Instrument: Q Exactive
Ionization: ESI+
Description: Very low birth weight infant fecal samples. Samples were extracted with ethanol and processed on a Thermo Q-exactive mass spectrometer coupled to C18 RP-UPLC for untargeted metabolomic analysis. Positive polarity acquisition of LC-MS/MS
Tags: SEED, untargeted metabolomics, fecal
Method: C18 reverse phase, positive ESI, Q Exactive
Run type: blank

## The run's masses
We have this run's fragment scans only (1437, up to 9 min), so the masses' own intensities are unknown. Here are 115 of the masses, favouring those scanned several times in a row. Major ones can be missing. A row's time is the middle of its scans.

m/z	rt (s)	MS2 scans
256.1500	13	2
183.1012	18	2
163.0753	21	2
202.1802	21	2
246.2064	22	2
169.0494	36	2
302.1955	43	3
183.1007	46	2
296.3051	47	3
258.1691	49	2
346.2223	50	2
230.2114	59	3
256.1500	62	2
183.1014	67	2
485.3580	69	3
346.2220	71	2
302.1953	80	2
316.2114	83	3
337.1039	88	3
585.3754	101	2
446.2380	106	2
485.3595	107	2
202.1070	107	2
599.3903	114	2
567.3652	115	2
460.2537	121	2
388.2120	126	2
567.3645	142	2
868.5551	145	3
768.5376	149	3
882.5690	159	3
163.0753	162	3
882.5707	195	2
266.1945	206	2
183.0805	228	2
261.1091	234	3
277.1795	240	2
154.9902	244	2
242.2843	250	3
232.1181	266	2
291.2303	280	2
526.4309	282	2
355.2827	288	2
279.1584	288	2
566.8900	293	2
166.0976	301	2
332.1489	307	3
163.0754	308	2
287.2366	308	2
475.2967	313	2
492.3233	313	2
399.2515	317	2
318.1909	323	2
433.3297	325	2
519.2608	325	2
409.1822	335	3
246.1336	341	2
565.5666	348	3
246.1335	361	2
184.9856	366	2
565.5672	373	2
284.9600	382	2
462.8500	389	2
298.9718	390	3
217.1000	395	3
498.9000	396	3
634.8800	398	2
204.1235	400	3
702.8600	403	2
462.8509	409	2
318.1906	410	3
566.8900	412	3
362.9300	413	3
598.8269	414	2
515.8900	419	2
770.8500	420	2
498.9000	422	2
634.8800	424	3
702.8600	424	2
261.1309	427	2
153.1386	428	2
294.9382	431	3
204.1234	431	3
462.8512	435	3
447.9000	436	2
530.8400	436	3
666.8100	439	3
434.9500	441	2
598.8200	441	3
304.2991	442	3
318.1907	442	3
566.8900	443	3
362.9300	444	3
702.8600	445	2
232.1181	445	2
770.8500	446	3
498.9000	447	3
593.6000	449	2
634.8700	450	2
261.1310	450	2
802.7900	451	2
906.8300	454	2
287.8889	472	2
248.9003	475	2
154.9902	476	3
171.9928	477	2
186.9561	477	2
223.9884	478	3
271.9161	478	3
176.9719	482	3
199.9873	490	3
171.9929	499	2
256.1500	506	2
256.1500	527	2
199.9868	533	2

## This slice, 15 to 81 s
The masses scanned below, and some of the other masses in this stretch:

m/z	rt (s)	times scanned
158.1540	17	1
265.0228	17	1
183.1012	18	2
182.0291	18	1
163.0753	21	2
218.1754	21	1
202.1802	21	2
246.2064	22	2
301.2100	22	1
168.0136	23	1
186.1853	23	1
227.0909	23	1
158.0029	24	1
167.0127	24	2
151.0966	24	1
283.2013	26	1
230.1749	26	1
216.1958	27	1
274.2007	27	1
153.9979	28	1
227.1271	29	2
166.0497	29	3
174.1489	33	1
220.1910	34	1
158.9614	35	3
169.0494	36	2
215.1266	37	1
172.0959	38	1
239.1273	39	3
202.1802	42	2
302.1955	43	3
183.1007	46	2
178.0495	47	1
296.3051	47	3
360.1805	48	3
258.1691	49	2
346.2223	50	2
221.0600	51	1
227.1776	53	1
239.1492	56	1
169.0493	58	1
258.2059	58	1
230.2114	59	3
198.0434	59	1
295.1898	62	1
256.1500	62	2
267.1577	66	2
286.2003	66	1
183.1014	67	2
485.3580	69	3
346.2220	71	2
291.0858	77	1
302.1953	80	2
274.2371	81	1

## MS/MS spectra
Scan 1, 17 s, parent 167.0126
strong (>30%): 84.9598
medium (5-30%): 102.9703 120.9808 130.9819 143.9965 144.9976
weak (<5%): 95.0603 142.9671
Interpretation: Reads as inorganic or metal-containing ion.

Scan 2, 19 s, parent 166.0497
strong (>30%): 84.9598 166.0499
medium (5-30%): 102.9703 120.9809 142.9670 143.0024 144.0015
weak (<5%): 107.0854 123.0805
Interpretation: Ion formula probably C8H8NO3+. This scan alone may not settle the call. Much of the strong signal is not assigned to this ion.

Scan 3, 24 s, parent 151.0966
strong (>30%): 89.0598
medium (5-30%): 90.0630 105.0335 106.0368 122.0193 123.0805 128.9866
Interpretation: Ion C6H15O4+, likely [M+H]+ of C6H14O4; structure open. This scan alone may not settle the call.
Peaks:
m/z 89.0598 C4H9O2+ loss of C2H6O2
Candidates for C6H14O4 [M+H]+, with the chance of each:
Triethylene glycol, OCCOCCOCCO, p=42%
not listed, p=58%

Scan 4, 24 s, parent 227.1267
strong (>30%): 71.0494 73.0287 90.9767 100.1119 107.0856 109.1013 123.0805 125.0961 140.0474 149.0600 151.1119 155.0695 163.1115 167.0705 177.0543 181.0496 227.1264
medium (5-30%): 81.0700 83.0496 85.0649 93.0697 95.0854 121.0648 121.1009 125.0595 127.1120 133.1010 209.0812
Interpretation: Ion formula probably C12H19O4+. This scan alone may not settle the call.
Peaks:
m/z 227.1264 C12H19O4+ precursor
m/z 167.0705 C9H11O3+ loss of C3H8O
m/z 163.1115 C11H15O+ loss of CH2O2 + H2O
m/z 155.0695 C8H11O3+ loss of C4H8O
m/z 151.1119 C10H15O+ loss of C2H4O3
m/z 149.0600 C9H9O2+
m/z 133.1010 C10H13+ loss of C2H6O4
m/z 127.1120 C8H15O+
m/z 125.0961 C8H13O+
m/z 125.0595 C7H9O2+
m/z 123.0805 C8H11O+
m/z 121.1009 C9H13+
m/z 121.0648 C8H9O+
m/z 109.1013 C8H13+
m/z 107.0856 C8H11+
m/z 95.0854 C7H11+
m/z 93.0697 C7H9+
m/z 85.0649 C5H9O+
m/z 83.0496 C5H7O+
m/z 81.0700 C6H9+
m/z 73.0287 C3H5O2+
m/z 71.0494 C4H7O+
Candidates for C12H18O4 [M+H]+, with the chance of each:
O=C1CCC(=O)OCC2CCCCC2CO1, p=10%
CC(=O)OC(CC1C(C=O)C1(C)C)C(C)=O, p=4%
not listed, p=86%

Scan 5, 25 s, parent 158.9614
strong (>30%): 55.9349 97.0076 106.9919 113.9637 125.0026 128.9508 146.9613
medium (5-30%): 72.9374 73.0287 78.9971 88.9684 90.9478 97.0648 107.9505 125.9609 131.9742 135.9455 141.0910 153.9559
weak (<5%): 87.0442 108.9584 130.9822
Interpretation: Reads as salt cluster ion.

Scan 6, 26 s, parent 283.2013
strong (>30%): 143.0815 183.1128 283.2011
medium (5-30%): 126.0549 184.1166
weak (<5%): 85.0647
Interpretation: Ion C15H27N2O3+, likely [M+H]+ of C15H26N2O3; structure open.
Peaks:
m/z 283.2011 C15H27N2O3+ precursor
m/z 183.1128 C9H15N2O2+
m/z 143.0815 C6H11N2O2+
m/z 126.0549 C6H8NO2+
m/z 85.0647 C5H9O+
Candidates for C15H26N2O3 [M+H]+, with the chance of each:
CC1(C)CC(O)CC(C)(C)N1CCN1C(=O)CCC1=O (in silico), p=14%
not listed, p=86%

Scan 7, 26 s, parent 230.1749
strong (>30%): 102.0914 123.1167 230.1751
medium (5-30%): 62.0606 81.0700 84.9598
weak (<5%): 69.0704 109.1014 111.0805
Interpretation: Composition C12H24NO3+; not identified further.
Peaks:
m/z 230.1751 C12H24NO3+ precursor
m/z 123.1167 C9H15+
m/z 111.0805 C7H11O+
m/z 109.1014 C8H13+
m/z 102.0914 C5H12NO+
m/z 81.0700 C6H9+
m/z 69.0704 C5H9+
m/z 62.0606 C2H8NO+

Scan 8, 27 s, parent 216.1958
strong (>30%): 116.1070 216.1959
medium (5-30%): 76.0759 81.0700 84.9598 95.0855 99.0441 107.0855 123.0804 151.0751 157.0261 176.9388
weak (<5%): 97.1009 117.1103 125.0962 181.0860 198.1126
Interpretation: Ion C12H26NO2+, likely [M+H]+ of C12H25NO2; structure open.
Peaks:
m/z 216.1959 C12H26NO2+ precursor
m/z 116.1070 C6H14NO+
m/z 107.0855 C8H11+
m/z 99.0441 C5H7O2+
m/z 97.1009 C7H13+
m/z 95.0855 C7H11+
m/z 81.0700 C6H9+
m/z 76.0759 C3H10NO+

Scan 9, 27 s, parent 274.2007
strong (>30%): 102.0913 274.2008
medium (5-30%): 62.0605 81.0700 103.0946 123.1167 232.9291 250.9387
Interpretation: Composition C14H28NO4+; not identified further.
Peaks:
m/z 274.2008 C14H28NO4+ precursor
m/z 123.1167 C9H15+
m/z 81.0700 C6H9+

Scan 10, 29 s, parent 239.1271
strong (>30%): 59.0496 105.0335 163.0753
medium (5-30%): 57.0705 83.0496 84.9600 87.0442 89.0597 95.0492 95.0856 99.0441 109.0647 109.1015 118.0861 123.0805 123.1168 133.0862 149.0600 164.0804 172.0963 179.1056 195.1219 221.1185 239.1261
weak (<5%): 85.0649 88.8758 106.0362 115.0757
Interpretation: Ion C13H19O4+, likely [M+H]+ of C13H18O4; structure open. Likely class: Benzene and substituted derivatives.
Peaks:
m/z 239.1261 C13H19O4+ precursor
m/z 221.1185 C13H17O3+ loss of H2O
m/z 179.1056 C11H15O2+ loss of C2H4O2
m/z 163.0753 C10H11O2+ loss of C3H8O2
m/z 149.0600 C9H9O2+ loss of C4H10O2
m/z 133.0862 C6H13O3+
m/z 123.1168 C9H15+
m/z 123.0805 C8H11O+
m/z 115.0757 C6H11O2+
m/z 109.1015 C8H13+
m/z 109.0647 C7H9O+
m/z 105.0335 C7H5O+
m/z 99.0441 C5H7O2+
m/z 95.0856 C7H11+
m/z 95.0492 C6H7O+
m/z 89.0597 C4H9O2+
m/z 87.0442 C4H7O2+
m/z 85.0649 C5H9O+
m/z 83.0496 C5H7O+
m/z 59.0496 C3H7O+
m/z 57.0705 C4H9+
Candidates for C13H18O4 [M+H]+, with the chance of each:
1-(2-hydroxypropoxy)propan-2-yl benzoate, CC(O)COCC(C)OC(=O)c1ccccc1, p=10%
not listed, p=90%

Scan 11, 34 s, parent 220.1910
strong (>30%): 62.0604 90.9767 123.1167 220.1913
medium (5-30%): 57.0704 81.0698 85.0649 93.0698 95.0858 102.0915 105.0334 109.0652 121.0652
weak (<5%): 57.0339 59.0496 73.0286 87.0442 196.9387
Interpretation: Composition C11H26NO3+; not identified further. Another ion of the same compound would help confirm this.
Peaks:
m/z 220.1913 C11H26NO3+ precursor
m/z 123.1167 C9H15+
m/z 109.0652 C7H9O+
m/z 102.0915 C5H12NO+
m/z 95.0858 C7H11+
m/z 93.0698 C7H9+
m/z 87.0442 C4H7O2+
m/z 85.0649 C5H9O+
m/z 81.0698 C6H9+
m/z 73.0286 C3H5O2+
m/z 62.0604 C2H8NO+
m/z 59.0496 C3H7O+
m/z 57.0704 C4H9+
m/z 57.0339 C3H5O+

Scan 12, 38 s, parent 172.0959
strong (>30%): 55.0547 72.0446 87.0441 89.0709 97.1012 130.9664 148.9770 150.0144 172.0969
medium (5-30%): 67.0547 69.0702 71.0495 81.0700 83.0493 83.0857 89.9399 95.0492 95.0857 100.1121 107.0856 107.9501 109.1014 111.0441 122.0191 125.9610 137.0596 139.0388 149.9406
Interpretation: Ion C8H14NO3+, likely [M+H]+ of C8H13NO3; structure open.

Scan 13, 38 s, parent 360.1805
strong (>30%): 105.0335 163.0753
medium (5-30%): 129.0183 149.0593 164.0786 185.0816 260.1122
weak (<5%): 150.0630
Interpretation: Ion C20H26NO5+, likely [M+NH4]+ of C20H22O5; structure open. Likely class: Benzene and substituted derivatives.
Peaks:
m/z 185.0816 C9H13O4+
m/z 163.0753 C10H11O2+
m/z 149.0593 C9H9O2+
m/z 129.0183 C5H5O4+
m/z 105.0335 C7H5O+

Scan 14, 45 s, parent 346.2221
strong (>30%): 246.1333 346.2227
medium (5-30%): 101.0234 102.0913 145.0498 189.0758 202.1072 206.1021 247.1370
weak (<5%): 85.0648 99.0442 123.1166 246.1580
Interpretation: Ion C17H32NO6+, likely [M+H]+ of C17H31NO6; structure open.
Peaks:
m/z 346.2227 C17H32NO6+ precursor
m/z 246.1333 C11H20NO5+
m/z 206.1021 C8H16NO5+
m/z 202.1072 C9H16NO4+
m/z 189.0758 C8H13O5+
m/z 145.0498 C6H9O4+
m/z 123.1166 C9H15+
m/z 102.0913 C5H12NO+
m/z 101.0234 C4H5O3+
m/z 99.0442 C5H7O2+
m/z 85.0648 C5H9O+
Candidates for C17H31NO6 [M+H]+, with the chance of each:
CC1(C)CC(O)CC(C)(C)N1CCOC(=O)CCC(=O)OCCO (in silico), p=16%
COC(=O)CC(OCCN1C(C)(C)CC(O)CC1(C)C)C(=O)OC, p=5%
not listed, p=79%

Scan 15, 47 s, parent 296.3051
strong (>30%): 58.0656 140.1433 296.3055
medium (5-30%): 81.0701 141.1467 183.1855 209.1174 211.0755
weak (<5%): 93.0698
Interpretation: Ion formula probably C18H38N3+.
Peaks:
m/z 296.3055 C18H38N3+ precursor
m/z 183.1855 C11H23N2+
m/z 140.1433 C9H18N+
m/z 93.0698 C7H9+
m/z 81.0701 C6H9+
m/z 58.0656 C3H8N+

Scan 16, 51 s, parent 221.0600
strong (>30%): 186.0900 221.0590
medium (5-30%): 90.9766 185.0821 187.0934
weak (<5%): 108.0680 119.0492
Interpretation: Ion C10H10ClN4+, likely [M+H]+ of C10H9ClN4; structure open.
Peaks:
m/z 221.0590 C10H10ClN4+ precursor
m/z 185.0821 C10H9N4+ loss of HCl
Candidates for C10H9ClN4 [M+H]+, with the chance of each:
4-N-(5-chloropyrimidin-2-yl)benzene-1,4-diamine, Nc1ccc(Nc2ncc(Cl)cn2)cc1, p=27%
Nc1ccc(Nc2nccc(Cl)n2)cc1 (in silico), p=12%
4-N-(6-chloropyridazin-3-yl)benzene-1,4-diamine, Nc1ccc(Nc2ccc(Cl)nn2)cc1, p=3%
not listed, p=58%

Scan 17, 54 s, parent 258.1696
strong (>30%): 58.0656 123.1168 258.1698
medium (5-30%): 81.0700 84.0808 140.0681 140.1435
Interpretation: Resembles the [M+H]+ spectrum of 2,2,6,6-Tetramethyl-4-piperidinyl methacrylate (C=C(C)C(=O)OC1CC(C)(C)NC(C)(C)C1, m/z 226.1802); the precursor differs by +O2. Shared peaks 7, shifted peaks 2. Formula C13H23NO4, [M+H]+. Reads as two more oxygens.
Peaks:
m/z 258.1698 C13H24NO4+ precursor
m/z 140.1435 C9H18N+
m/z 123.1168 C9H15+
m/z 84.0808 C5H10N+
m/z 81.0700 C6H9+
m/z 58.0656 C3H8N+

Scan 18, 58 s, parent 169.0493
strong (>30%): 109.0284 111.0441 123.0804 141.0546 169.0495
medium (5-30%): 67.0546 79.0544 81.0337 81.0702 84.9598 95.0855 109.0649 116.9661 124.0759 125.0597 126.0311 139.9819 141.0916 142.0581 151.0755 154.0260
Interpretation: Ion C8H9O4+, likely [M+H]+ of C8H8O4; structure open.
Peaks:
m/z 169.0495 C8H9O4+ precursor
m/z 141.0546 C7H9O3+ loss of CO
m/z 125.0597 C7H9O2+ loss of CO2
m/z 111.0441 C6H7O2+ loss of C2H2O2
m/z 109.0284 C6H5O2+ loss of C2H4O2
m/z 81.0702 C6H9+ loss of C2O4
m/z 81.0337 C5H5O+ loss of C3H4O3
m/z 79.0544 C6H7+ loss of C2H2O4
m/z 67.0546 C5H7+
Candidates for C8H8O4 [M+H]+, with the chance of each:
2,6-Dimethoxyquinone, COC1=CC(=O)C=C(OC)C1=O, p=17%
2,5-Dimethoxy-1,4-benzoquinone, COC1=CC(=O)C(OC)=CC1=O, p=10%
4,5-dimethoxycyclohexa-3,5-diene-1,2-dione, COC1=CC(=O)C(=O)C=C1OC, p=4%
3,5-dimethoxycyclohexa-3,5-diene-1,2-dione, COC1=CC(=O)C(=O)C(OC)=C1, p=4%
2,3-Dimethoxy-1,4-benzoquinone, COC1=C(OC)C(=O)C=CC1=O, p=3%
not listed, p=62%

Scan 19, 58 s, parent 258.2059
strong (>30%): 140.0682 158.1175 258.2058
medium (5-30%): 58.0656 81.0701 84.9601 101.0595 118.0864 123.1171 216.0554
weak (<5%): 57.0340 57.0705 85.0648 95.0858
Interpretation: Ion C14H28NO3+, likely [M+H]+ of C14H27NO3; structure open.

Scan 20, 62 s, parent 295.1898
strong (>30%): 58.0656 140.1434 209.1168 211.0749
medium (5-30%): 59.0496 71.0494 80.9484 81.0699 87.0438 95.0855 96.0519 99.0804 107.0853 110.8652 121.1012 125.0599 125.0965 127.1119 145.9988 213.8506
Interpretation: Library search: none. No formula scored well. By mass alone: 140.1434 C9H18N+, 87.0438 C4H7O2+, 59.0496 C3H7O+, 58.0656 C3H8N+.

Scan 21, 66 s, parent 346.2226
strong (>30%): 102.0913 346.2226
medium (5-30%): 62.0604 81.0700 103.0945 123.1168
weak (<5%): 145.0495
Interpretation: Ion C17H32NO6+, likely [M+H]+ of C17H31NO6; structure open.
Peaks:
m/z 346.2226 C17H32NO6+ precursor
m/z 145.0495 C6H9O4+
m/z 123.1168 C9H15+
m/z 102.0913 C5H12NO+
m/z 81.0700 C6H9+
m/z 62.0604 C2H8NO+
Candidates for C17H31NO6 [M+H]+, with the chance of each:
CC1(C)CC(OC(=O)CCC(=O)OCCO)CC(C)(C)N1CCO (in silico), p=16%
CC1(C)CC(OCCOC(=O)CCC(=O)O)CC(C)(C)N1CCO (in silico), p=5%
not listed, p=79%

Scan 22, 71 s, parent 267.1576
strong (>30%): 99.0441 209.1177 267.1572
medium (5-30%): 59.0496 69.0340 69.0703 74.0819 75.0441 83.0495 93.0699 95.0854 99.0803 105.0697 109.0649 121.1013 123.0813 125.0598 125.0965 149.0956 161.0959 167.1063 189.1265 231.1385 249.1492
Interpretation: Composition C15H23O4+; not identified further.
Peaks:
m/z 267.1572 C15H23O4+ precursor
m/z 249.1492 C15H21O3+ loss of H2O
m/z 231.1385 C15H19O2+ loss of 2 H2O
m/z 209.1177 C12H17O3+ loss of C3H6O
m/z 189.1265 C13H17O+ loss of C2H6O3
m/z 167.1063 C10H15O2+
m/z 161.0959 C11H13O+
m/z 149.0956 C10H13O+
m/z 125.0965 C8H13O+
m/z 125.0598 C7H9O2+
m/z 123.0813 C8H11O+
m/z 121.1013 C9H13+
m/z 109.0649 C7H9O+
m/z 105.0697 C8H9+
m/z 99.0803 C6H11O+
m/z 99.0441 C5H7O2+
m/z 95.0854 C7H11+
m/z 93.0699 C7H9+
m/z 83.0495 C5H7O+
m/z 75.0441 C3H7O2+
m/z 69.0703 C5H9+
m/z 69.0340 C4H5O+
m/z 59.0496 C3H7O+
Candidates, with the chance of each:
Dihydroartemisinin, CC1CCC2C(C)C(O)OC3OC4(C)CCC1C32OO4 as [M+H-H2O]+, p=6%
CC1=COC2OC3(C)CCC4C(C)CCC1C24OO3 as [M+H]+, p=6%
not listed, p=88%

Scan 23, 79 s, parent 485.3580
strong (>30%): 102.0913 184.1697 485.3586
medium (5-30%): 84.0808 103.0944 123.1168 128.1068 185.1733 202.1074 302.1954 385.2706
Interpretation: Ion C26H49N2O6+, likely [M+H]+ of C26H48N2O6; structure open. Likely class: Piperidines.
Peaks:
m/z 485.3586 C26H49N2O6+ precursor
m/z 302.1954 C15H28NO5+
m/z 202.1074 C9H16NO4+
m/z 184.1697 C11H22NO+
m/z 128.1068 C7H14NO+
m/z 123.1168 C9H15+
m/z 102.0913 C5H12NO+
m/z 84.0808 C5H10N+
Candidates for C26H48N2O6 [M+H]+, with the chance of each:
CC1(C)CC(OC(=O)CCC(=O)OC2CC(C)(C)N(CCO)C(C)(C)C2)CC(C)(C)N1CCO, p=49%
CCON1C(C)(C)CC(OC(=O)CCC(=O)OC2CC(C)(C)N(OCC)C(C)(C)C2)CC1(C)C, p=5%
not listed, p=46%

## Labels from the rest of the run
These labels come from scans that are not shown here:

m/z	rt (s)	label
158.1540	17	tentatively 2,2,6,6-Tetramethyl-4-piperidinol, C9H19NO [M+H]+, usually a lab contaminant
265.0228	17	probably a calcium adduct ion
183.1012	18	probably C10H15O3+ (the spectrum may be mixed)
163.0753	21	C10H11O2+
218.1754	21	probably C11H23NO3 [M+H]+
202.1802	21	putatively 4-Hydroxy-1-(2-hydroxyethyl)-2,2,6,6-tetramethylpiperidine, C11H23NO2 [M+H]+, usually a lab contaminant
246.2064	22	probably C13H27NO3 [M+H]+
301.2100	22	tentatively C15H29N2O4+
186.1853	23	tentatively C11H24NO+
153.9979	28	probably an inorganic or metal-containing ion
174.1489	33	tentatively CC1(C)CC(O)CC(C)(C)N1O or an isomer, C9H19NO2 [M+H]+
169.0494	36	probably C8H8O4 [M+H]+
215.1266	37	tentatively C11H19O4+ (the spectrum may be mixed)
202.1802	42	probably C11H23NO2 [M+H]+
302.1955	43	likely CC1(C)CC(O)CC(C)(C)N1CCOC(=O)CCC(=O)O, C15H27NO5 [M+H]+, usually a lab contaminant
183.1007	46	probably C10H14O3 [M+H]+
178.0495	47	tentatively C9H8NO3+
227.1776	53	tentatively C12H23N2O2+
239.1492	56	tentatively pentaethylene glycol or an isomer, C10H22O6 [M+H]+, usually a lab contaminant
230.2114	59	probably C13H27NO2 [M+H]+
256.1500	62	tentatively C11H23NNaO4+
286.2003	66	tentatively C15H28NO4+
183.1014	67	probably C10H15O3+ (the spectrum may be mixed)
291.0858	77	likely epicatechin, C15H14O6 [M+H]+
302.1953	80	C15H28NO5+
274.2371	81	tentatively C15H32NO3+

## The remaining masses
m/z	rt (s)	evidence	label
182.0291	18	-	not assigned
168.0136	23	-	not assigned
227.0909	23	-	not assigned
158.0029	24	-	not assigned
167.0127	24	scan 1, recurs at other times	probably an inorganic or metal-containing ion (perhaps background, or a peak's tail)
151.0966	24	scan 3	probably C6H14O4 [M+H]+
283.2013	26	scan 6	probably C15H26N2O3 [M+H]+
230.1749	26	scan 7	C12H24NO3+
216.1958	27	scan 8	probably C12H25NO2 [M+H]+
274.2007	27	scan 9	C14H28NO4+
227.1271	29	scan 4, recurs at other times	tentatively C12H19O4+ (perhaps background, or a peak's tail)
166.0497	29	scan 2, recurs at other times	tentatively C8H8NO3+ (the spectrum may be mixed) (perhaps background, or a peak's tail)
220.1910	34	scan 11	probably C11H26NO3+
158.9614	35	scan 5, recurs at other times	probably a salt cluster ion (perhaps background, or a peak's tail)
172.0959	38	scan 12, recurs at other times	probably C8H13NO3 [M+H]+ (perhaps background, or a peak's tail)
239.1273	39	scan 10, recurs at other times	probably C13H18O4 [M+H]+ (perhaps background, or a peak's tail)
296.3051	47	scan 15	tentatively C18H38N3+
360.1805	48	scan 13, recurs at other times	probably C20H22O5 [M+NH4]+ (perhaps background, or a peak's tail)
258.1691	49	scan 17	probably C13H23NO4 [M+H]+
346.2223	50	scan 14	probably C17H31NO6 [M+H]+
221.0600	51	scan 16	probably C10H9ClN4 [M+H]+
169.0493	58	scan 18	probably C8H8O4 [M+H]+
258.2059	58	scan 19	probably C14H27NO3 [M+H]+
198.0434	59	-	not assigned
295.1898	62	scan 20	not assigned
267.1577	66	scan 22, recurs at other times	C15H23O4+ (perhaps background, or a peak's tail)
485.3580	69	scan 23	probably C26H48N2O6 [M+H]+
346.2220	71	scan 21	probably C17H31NO6 [M+H]+